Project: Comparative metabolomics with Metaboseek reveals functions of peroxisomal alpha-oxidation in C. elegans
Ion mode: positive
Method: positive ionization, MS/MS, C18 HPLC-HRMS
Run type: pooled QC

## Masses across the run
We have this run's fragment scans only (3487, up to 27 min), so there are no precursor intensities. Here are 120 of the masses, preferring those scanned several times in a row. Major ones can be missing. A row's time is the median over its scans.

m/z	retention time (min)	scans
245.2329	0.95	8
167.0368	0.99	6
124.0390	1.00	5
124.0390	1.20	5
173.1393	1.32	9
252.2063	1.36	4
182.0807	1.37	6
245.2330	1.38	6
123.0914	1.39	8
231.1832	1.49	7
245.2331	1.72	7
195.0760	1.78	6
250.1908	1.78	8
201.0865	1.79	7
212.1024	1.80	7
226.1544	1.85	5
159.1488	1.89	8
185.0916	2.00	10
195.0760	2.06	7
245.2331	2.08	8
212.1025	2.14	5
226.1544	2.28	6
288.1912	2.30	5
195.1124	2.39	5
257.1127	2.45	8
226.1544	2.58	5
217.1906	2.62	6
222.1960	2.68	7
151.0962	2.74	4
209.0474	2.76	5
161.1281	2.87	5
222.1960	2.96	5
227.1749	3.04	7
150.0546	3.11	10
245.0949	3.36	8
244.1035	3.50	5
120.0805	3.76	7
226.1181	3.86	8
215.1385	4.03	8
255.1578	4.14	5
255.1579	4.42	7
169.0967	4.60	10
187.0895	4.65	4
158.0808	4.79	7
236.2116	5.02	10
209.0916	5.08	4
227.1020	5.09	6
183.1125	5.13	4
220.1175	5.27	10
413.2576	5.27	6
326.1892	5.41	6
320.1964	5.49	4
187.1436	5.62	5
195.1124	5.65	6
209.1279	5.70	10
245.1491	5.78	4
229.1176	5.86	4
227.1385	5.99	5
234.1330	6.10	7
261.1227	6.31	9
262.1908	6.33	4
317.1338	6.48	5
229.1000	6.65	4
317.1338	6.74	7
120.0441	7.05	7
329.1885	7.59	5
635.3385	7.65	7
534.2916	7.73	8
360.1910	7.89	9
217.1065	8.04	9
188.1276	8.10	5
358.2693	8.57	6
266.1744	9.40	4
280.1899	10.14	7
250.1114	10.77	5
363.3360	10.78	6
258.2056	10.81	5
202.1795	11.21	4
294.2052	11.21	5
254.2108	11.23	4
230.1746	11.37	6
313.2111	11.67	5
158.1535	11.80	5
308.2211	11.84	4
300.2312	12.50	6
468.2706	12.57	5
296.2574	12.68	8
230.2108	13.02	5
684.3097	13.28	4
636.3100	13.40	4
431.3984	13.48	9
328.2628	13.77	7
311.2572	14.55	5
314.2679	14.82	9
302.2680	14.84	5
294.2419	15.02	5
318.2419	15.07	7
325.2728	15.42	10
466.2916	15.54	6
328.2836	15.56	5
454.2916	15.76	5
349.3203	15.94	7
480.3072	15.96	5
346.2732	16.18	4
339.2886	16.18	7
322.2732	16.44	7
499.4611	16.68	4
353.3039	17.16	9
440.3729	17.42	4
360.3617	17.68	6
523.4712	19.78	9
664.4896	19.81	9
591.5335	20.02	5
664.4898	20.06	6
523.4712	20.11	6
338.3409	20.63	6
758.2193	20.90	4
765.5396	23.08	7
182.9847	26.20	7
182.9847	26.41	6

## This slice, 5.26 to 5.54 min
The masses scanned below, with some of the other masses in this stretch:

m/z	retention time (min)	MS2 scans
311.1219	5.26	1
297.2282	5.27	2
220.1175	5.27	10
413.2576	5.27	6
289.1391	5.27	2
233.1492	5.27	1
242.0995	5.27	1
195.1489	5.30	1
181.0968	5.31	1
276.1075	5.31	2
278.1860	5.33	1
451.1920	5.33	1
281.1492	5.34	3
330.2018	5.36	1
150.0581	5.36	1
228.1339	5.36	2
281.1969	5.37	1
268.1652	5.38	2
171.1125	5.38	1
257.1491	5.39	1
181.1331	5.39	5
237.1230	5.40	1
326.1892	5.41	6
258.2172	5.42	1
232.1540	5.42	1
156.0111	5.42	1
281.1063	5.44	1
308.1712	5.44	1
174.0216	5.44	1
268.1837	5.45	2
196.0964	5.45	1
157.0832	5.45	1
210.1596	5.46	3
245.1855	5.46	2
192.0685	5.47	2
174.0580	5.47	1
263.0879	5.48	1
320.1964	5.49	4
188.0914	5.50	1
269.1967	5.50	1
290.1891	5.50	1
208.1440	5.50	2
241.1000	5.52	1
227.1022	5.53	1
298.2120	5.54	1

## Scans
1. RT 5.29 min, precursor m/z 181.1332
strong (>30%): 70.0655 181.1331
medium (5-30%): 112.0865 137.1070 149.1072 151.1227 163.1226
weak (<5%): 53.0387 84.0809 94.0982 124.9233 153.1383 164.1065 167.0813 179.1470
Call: The ion is C10H17N2O+. (p = 0.99).
Peaks:
m/z 70.0655 C4H8N+ (loss of C6H9NO)
m/z 84.0809 C5H10N+ (loss of C5H7NO)
m/z 137.1070 C8H13N2+ (loss of C2H4O)
m/z 149.1072 C9H13N2+ (loss of CH4O)
m/z 151.1227 C9H15N2+ (loss of CH2O)
m/z 153.1383 C9H17N2+ (loss of CO)
m/z 163.1226 C10H15N2+ (loss of H2O)
m/z 164.1065 C10H14NO+ (loss of NH3)
m/z 181.1331 C10H17N2O+ (precursor)

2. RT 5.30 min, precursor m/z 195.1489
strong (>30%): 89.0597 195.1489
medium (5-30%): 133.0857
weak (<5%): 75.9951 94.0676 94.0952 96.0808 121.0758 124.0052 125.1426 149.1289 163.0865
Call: Small ions: 96.0808 C6H10N+.

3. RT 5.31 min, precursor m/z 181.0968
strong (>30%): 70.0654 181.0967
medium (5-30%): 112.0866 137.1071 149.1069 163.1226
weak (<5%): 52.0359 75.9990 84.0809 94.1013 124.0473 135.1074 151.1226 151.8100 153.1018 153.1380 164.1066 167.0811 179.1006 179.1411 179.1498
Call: Best ion formula, uncertain: C9H13N2O2+.

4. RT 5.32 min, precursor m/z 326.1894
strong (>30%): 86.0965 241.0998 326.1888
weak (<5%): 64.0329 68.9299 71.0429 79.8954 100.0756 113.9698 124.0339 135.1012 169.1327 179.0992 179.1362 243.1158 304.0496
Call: Small ions: 169.1327 C9H17N2O+, 100.0756 C5H10NO+, 86.0965 C5H12N+. Commonly read as 86.0965 (leucine or isoleucine immonium), though other structures fit. Tentative formulas, best first: C16H28N3O2S+, score 0.12.

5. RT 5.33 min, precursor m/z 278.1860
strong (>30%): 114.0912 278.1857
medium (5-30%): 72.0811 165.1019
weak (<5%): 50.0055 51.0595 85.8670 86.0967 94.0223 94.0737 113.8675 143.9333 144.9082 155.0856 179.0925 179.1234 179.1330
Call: Small ions: 165.1019 C9H13N2O+, 114.0912 C6H12NO+, 86.0967 C5H12N+, 72.0811 C4H10N+. Tentative formulas, best first: C15H24N3O2+, score 0.14.

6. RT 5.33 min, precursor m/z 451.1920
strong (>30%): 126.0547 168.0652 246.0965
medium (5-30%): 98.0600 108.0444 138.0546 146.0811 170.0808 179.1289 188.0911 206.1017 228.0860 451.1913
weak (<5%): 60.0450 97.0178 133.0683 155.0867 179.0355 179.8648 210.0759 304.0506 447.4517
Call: Small ions: 170.0808 C8H12NO3+, 168.0652 C8H10NO3+, 146.0811 C6H12NO3+, 138.0546 C7H8NO2+, 126.0547 C6H8NO2+, 108.0444 C6H6NO+, 98.0600 C5H8NO+.

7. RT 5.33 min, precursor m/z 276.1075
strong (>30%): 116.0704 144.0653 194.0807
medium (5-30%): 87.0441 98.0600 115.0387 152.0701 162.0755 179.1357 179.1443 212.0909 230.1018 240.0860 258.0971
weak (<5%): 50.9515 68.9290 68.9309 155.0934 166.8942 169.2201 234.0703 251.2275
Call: The ion is C11H18NO7+. (p = 1.00). Class: Carboxylic acids and derivatives.
Peaks:
m/z 87.0441 C4H7O2+ (loss of C7H11NO5)
m/z 98.0600 C5H8NO+ (loss of C6H10O6)
m/z 115.0387 C5H7O3+ (loss of C6H11NO4)
m/z 116.0704 C5H10NO2+ (loss of C6H8O5)
m/z 144.0653 C6H10NO3+ (loss of C5H8O4)
m/z 152.0701 C8H10NO2+ (loss of C3H8O5)
m/z 162.0755 C6H12NO4+ (loss of C5H6O3)
m/z 194.0807 C10H12NO3+
m/z 212.0909 C10H14NO4+ (loss of CH2O2 + H2O)
m/z 230.1018 C10H16NO5+ (loss of CH2O2)
m/z 240.0860 C11H14NO5+ (loss of 2 H2O)
m/z 258.0971 C11H16NO6+ (loss of H2O)

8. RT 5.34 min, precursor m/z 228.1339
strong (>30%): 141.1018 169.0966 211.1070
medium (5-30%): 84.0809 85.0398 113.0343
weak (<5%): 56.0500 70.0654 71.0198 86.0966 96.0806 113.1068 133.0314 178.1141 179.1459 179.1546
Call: Likely formula C10H17N3O3 ([M+H]+, ion C10H18N3O3+). (p = 0.89). Class: Carboxylic acids and derivatives.
Chance of each structure for C10H17N3O3 [M+H]+:
0.39 Cordycedipeptide A, CCC(C)C1NC(=O)C(CC(N)=O)NC1=O
0.20 CC(C)CC1NC(=O)C(CC(N)=O)NC1=O
0.41 something else
Peaks:
m/z 84.0809 C5H10N+ (loss of C5H8N2O3)
m/z 85.0398 C3H5N2O+ (loss of C7H13NO2)
m/z 113.0343 C4H5N2O2+ (loss of C6H13NO)
m/z 141.1018 C7H13N2O+ (loss of C3H5NO2)
m/z 169.0966 C8H13N2O2+ (loss of C2H5NO)
m/z 211.1070 C10H15N2O3+ (loss of NH3)

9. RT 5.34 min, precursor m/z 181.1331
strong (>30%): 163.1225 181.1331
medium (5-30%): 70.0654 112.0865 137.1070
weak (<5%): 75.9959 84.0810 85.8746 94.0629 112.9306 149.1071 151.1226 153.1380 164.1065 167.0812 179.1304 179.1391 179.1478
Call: The ion is C10H17N2O+. (p = 0.99).
Peaks:
m/z 70.0654 C4H8N+ (loss of C6H9NO)
m/z 84.0810 C5H10N+ (loss of C5H7NO)
m/z 137.1070 C8H13N2+ (loss of C2H4O)
m/z 149.1071 C9H13N2+ (loss of CH4O)
m/z 151.1226 C9H15N2+ (loss of CH2O)
m/z 153.1380 C9H17N2+ (loss of CO)
m/z 163.1225 C10H15N2+ (loss of H2O)
m/z 181.1331 C10H17N2O+ (precursor)

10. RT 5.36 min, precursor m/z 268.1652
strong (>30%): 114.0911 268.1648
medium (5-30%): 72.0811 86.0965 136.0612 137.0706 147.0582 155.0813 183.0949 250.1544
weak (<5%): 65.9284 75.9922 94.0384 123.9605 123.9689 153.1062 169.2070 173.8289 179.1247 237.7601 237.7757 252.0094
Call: Precursor loses H2O to 250.1544. Tentative formulas, best first: C13H22N3O3+, score 0.87. If right, neutral C13H21N3O3, [M+H]+. Under C13H22N3O3+: peaks explained: 250.1544 C13H20N3O2+, 155.0813 C7H11N2O2+, 137.0706 C7H9N2O+, 114.0911 C6H12NO+, 86.0965 C5H12N+, 72.0811 C4H10N+.

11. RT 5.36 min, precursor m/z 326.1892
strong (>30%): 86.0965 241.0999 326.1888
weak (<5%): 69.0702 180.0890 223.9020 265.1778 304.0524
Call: Tentative formulas, best first: C16H28N3O2S+, score 0.58. If right, neutral C16H27N3O2S, [M+H]+. Under C16H28N3O2S+: fragments: 241.0999 C11H17N2O2S+, 86.0965 C5H12N+.

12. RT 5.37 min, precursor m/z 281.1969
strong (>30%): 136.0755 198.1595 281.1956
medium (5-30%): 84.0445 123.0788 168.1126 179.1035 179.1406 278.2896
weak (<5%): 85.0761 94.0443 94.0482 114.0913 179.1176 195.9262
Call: Small ions: 168.1126 C8H14N3O+, 136.0755 C8H10NO+, 114.0913 C6H12NO+, 85.0761 C4H9N2+, 84.0445 C4H6NO+. Commonly read as 136.0755 (tyrosine immonium), 84.0445 (glutamate or glutamine fragment), though other structures fit. Tentative formulas, best first: C14H25N4O2+, score 0.39.

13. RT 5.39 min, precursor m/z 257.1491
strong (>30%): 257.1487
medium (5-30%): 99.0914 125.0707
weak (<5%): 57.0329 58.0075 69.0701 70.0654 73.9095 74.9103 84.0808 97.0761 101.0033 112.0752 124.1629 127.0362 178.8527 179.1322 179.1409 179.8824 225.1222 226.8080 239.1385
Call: Best ion formula, uncertain: C12H21N2O4+. (p = 0.79).
Peaks:
m/z 57.0329 C3H5O+
m/z 69.0701 C5H9+ (loss of C7H12N2O4)
m/z 70.0654 C4H8N+ (loss of C8H13NO4)
m/z 84.0808 C5H10N+ (loss of C7H11NO4)
m/z 97.0761 C5H9N2+ (loss of C7H12O4)
m/z 99.0914 C5H11N2+ (loss of C7H10O4)
m/z 112.0752 C6H10NO+ (loss of C6H11NO3)
m/z 125.0707 C6H9N2O+ (loss of C6H12O3)
m/z 225.1222 C11H17N2O3+ (loss of CH4O)
m/z 239.1385 C12H19N2O3+ (loss of H2O)
m/z 257.1487 C12H21N2O4+ (precursor)

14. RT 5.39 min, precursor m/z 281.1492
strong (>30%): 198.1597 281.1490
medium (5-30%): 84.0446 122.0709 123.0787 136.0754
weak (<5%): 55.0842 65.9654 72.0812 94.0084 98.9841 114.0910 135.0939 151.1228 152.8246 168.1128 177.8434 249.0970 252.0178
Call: The ion is C14H21N2O4+. A better scan would help confirm this.

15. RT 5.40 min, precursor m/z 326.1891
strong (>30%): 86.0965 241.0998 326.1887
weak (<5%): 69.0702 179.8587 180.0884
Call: Tentative formulas, best first: C16H28N3O2S+, score 0.54. If right, neutral C16H27N3O2S, [M+H]+. Under C16H28N3O2S+: peaks explained: 241.0998 C11H17N2O2S+, 86.0965 C5H12N+, 69.0702 C5H9+.

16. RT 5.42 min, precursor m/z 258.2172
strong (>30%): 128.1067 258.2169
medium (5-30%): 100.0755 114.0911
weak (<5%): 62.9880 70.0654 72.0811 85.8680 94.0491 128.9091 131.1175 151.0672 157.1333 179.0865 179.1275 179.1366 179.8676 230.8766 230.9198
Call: Likely formula C13H27N3O2 ([M+H]+, ion C13H28N3O2+). (p = 0.80).
Chance of each structure for C13H27N3O2 [M+H]+:
0.12 CCCC(=O)NCCCCNCCCNC(C)=O (in silico)
0.07 CCCC(=O)NCCCNCCCCNC(C)=O (in silico)
0.81 something else
Peaks:
m/z 100.0755 C5H10NO+ (loss of C8H18N2O)
m/z 114.0911 C6H12NO+ (loss of C7H16N2O)
m/z 128.1067 C7H14NO+ (loss of C6H14N2O)
m/z 258.2169 C13H28N3O2+ (precursor)

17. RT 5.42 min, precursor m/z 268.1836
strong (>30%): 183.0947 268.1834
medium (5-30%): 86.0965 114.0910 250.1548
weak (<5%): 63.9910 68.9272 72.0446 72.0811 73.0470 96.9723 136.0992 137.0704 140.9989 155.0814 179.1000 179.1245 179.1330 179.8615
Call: Best ion formula, uncertain: C14H26N3S+. A better scan would help confirm this. (p = 0.73).
Peaks:
m/z 72.0811 C4H10N+ (loss of C10H16N2S)
m/z 86.0965 C5H12N+ (loss of C9H14N2S)
m/z 183.0947 C9H15N2S+ (loss of C5H11N)
m/z 268.1834 C14H26N3S+ (precursor)

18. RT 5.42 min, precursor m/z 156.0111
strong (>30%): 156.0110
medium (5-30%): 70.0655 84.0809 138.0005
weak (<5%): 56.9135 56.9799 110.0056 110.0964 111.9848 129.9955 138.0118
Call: The ion is C6H6NO2S+. Another ion of the same compound would help confirm this.

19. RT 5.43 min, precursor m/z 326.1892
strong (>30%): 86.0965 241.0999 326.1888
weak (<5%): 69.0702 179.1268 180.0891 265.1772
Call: Tentative formulas, best first: C16H28N3O2S+, score 0.52. If right, neutral C16H27N3O2S, [M+H]+. Under C16H28N3O2S+: peaks explained: 241.0999 C11H17N2O2S+, 86.0965 C5H12N+, 69.0702 C5H9+.

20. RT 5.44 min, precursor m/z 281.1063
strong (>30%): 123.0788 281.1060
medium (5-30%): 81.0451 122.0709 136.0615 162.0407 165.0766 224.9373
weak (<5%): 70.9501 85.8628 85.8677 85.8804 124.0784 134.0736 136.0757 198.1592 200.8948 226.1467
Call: Tentatively Cc1ncc(Cn2c(C)c(CCO)sc2=O)c(N)n1 (C12H16N4O2S, [M+H]+). (p = 0.63).
Chance of each structure for C12H16N4O2S [M+H]+:
0.63 Cc1ncc(Cn2c(C)c(CCO)sc2=O)c(N)n1
0.37 something else
Peaks:
m/z 81.0451 C4H5N2+
m/z 122.0709 C6H8N3+ (loss of C6H9NO2S)
m/z 123.0788 C6H9N3+•
m/z 165.0766 C7H9N4O+ (loss of C5H8OS)
m/z 281.1060 C12H17N4O2S+ (precursor)

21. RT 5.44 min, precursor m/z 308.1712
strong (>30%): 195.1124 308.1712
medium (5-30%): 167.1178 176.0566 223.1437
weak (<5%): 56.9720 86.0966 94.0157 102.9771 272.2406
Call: Tentative formulas, best first: C14H22N5O3+, score 0.66. If right, neutral C14H21N5O3, [M+H]+. Under C14H22N5O3+: assigned ions: 223.1437 C12H19N2O2+, 195.1124 C10H15N2O2+, 176.0566 C7H6N5O+, 167.1178 C9H15N2O+, 86.0966 C5H12N+.

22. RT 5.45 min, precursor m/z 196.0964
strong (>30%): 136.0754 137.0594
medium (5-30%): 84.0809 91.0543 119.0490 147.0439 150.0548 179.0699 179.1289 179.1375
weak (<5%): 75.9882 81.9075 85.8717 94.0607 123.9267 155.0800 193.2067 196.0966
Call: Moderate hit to Tyrosine methyl ester, COC(=O)C(N)Cc1ccc(O)cc1; C10H13NO3 as [M+H]+. The formula is firmer than the structure. (Carboxylic acids and derivatives).
Peaks:
m/z 91.0543 C7H7+ (loss of C3H7NO3)
m/z 119.0490 C8H7O+ (loss of C2H7NO2)
m/z 136.0754 C8H10NO+ (loss of C2H4O2)
m/z 137.0594 C8H9O2+ (loss of C2H5NO)
m/z 147.0439 C9H7O2+
m/z 179.0699 C10H11O3+ (loss of NH3)
m/z 196.0966 C10H14NO3+ (precursor)

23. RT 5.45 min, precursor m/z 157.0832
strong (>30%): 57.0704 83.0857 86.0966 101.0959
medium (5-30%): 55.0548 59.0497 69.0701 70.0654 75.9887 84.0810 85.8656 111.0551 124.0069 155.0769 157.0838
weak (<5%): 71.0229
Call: Small ions: 111.0551 C5H7N2O+, 101.0959 C6H13O+, 84.0810 C5H10N+.

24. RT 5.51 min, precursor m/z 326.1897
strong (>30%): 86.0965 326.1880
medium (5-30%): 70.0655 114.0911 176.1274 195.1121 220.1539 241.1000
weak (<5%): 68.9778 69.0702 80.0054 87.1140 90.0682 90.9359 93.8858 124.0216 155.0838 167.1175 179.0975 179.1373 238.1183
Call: Small ions: 167.1175 C9H15N2O+, 114.0911 C6H12NO+, 86.0965 C5H12N+, 69.0702 C5H9+. Commonly read as 86.0965 (leucine or isoleucine immonium), though other structures fit.

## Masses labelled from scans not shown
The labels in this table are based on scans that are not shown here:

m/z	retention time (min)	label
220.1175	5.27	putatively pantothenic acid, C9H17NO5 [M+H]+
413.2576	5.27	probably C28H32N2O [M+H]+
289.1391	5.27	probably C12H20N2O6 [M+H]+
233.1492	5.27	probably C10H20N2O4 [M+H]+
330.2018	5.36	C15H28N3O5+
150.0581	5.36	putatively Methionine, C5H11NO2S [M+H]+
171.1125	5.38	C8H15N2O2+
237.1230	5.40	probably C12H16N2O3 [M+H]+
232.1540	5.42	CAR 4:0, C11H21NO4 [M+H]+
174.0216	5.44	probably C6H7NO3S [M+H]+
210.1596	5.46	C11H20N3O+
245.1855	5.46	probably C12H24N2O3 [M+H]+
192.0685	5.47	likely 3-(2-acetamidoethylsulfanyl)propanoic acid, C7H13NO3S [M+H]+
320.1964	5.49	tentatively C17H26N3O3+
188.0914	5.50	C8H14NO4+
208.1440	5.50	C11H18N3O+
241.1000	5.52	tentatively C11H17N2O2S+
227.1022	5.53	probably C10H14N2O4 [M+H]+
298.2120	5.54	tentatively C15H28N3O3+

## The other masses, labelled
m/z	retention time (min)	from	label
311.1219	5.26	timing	probably [M+Na]+ of the molecule that gives 289.1391 (C12H20N2O6)
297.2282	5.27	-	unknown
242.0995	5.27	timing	probably [M+Na]+ of the molecule that gives 220.1175 (putatively pantothenic acid)
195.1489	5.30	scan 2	unknown
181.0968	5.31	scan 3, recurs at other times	tentatively C9H13N2O2+ (perhaps background, or a peak's tail)
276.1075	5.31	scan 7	C11H18NO7+
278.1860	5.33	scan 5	unknown
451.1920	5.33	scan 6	unknown
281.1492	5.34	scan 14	probably C14H21N2O4+
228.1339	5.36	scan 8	probably C10H17N3O3 [M+H]+
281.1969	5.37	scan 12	unknown
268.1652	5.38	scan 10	unknown
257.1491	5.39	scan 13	tentatively C12H21N2O4+
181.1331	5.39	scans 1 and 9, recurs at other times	C10H17N2O+ (perhaps background, or a peak's tail)
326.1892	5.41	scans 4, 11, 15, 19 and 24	unknown
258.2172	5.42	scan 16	probably C13H27N3O2 [M+H]+
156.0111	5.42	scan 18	probably C6H6NO2S+
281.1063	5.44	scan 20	tentatively Cc1ncc(Cn2c(C)c(CCO)sc2=O)c(N)n1, C12H16N4O2S [M+H]+
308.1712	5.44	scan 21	unknown
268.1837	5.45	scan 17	tentatively C14H26N3S+
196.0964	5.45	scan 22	tentatively Tyrosine methyl ester or an isomer, C10H13NO3 [M+H]+
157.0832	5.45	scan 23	unknown
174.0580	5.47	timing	probably [M+H-H2O]+ of the molecule that gives 192.0685 (likely 3-(2-acetamidoethylsulfanyl)propanoic acid)
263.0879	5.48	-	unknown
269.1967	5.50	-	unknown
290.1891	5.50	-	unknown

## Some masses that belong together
- At 5.27 min, 2 masses probably come from one molecule, putatively pantothenic acid (C9H17NO5): 220.1175 [M+H]+ and 242.0995 [M+Na]+.
- At 5.27 min, 2 masses probably come from one molecule, C12H20N2O6: 289.1391 [M+H]+ and 311.1219 [M+Na]+.
- At 5.47 min, 2 masses probably come from one molecule, likely 3-(2-acetamidoethylsulfanyl)propanoic acid (C7H13NO3S): 192.0685 [M+H]+ and 174.0580 [M+H-H2O]+.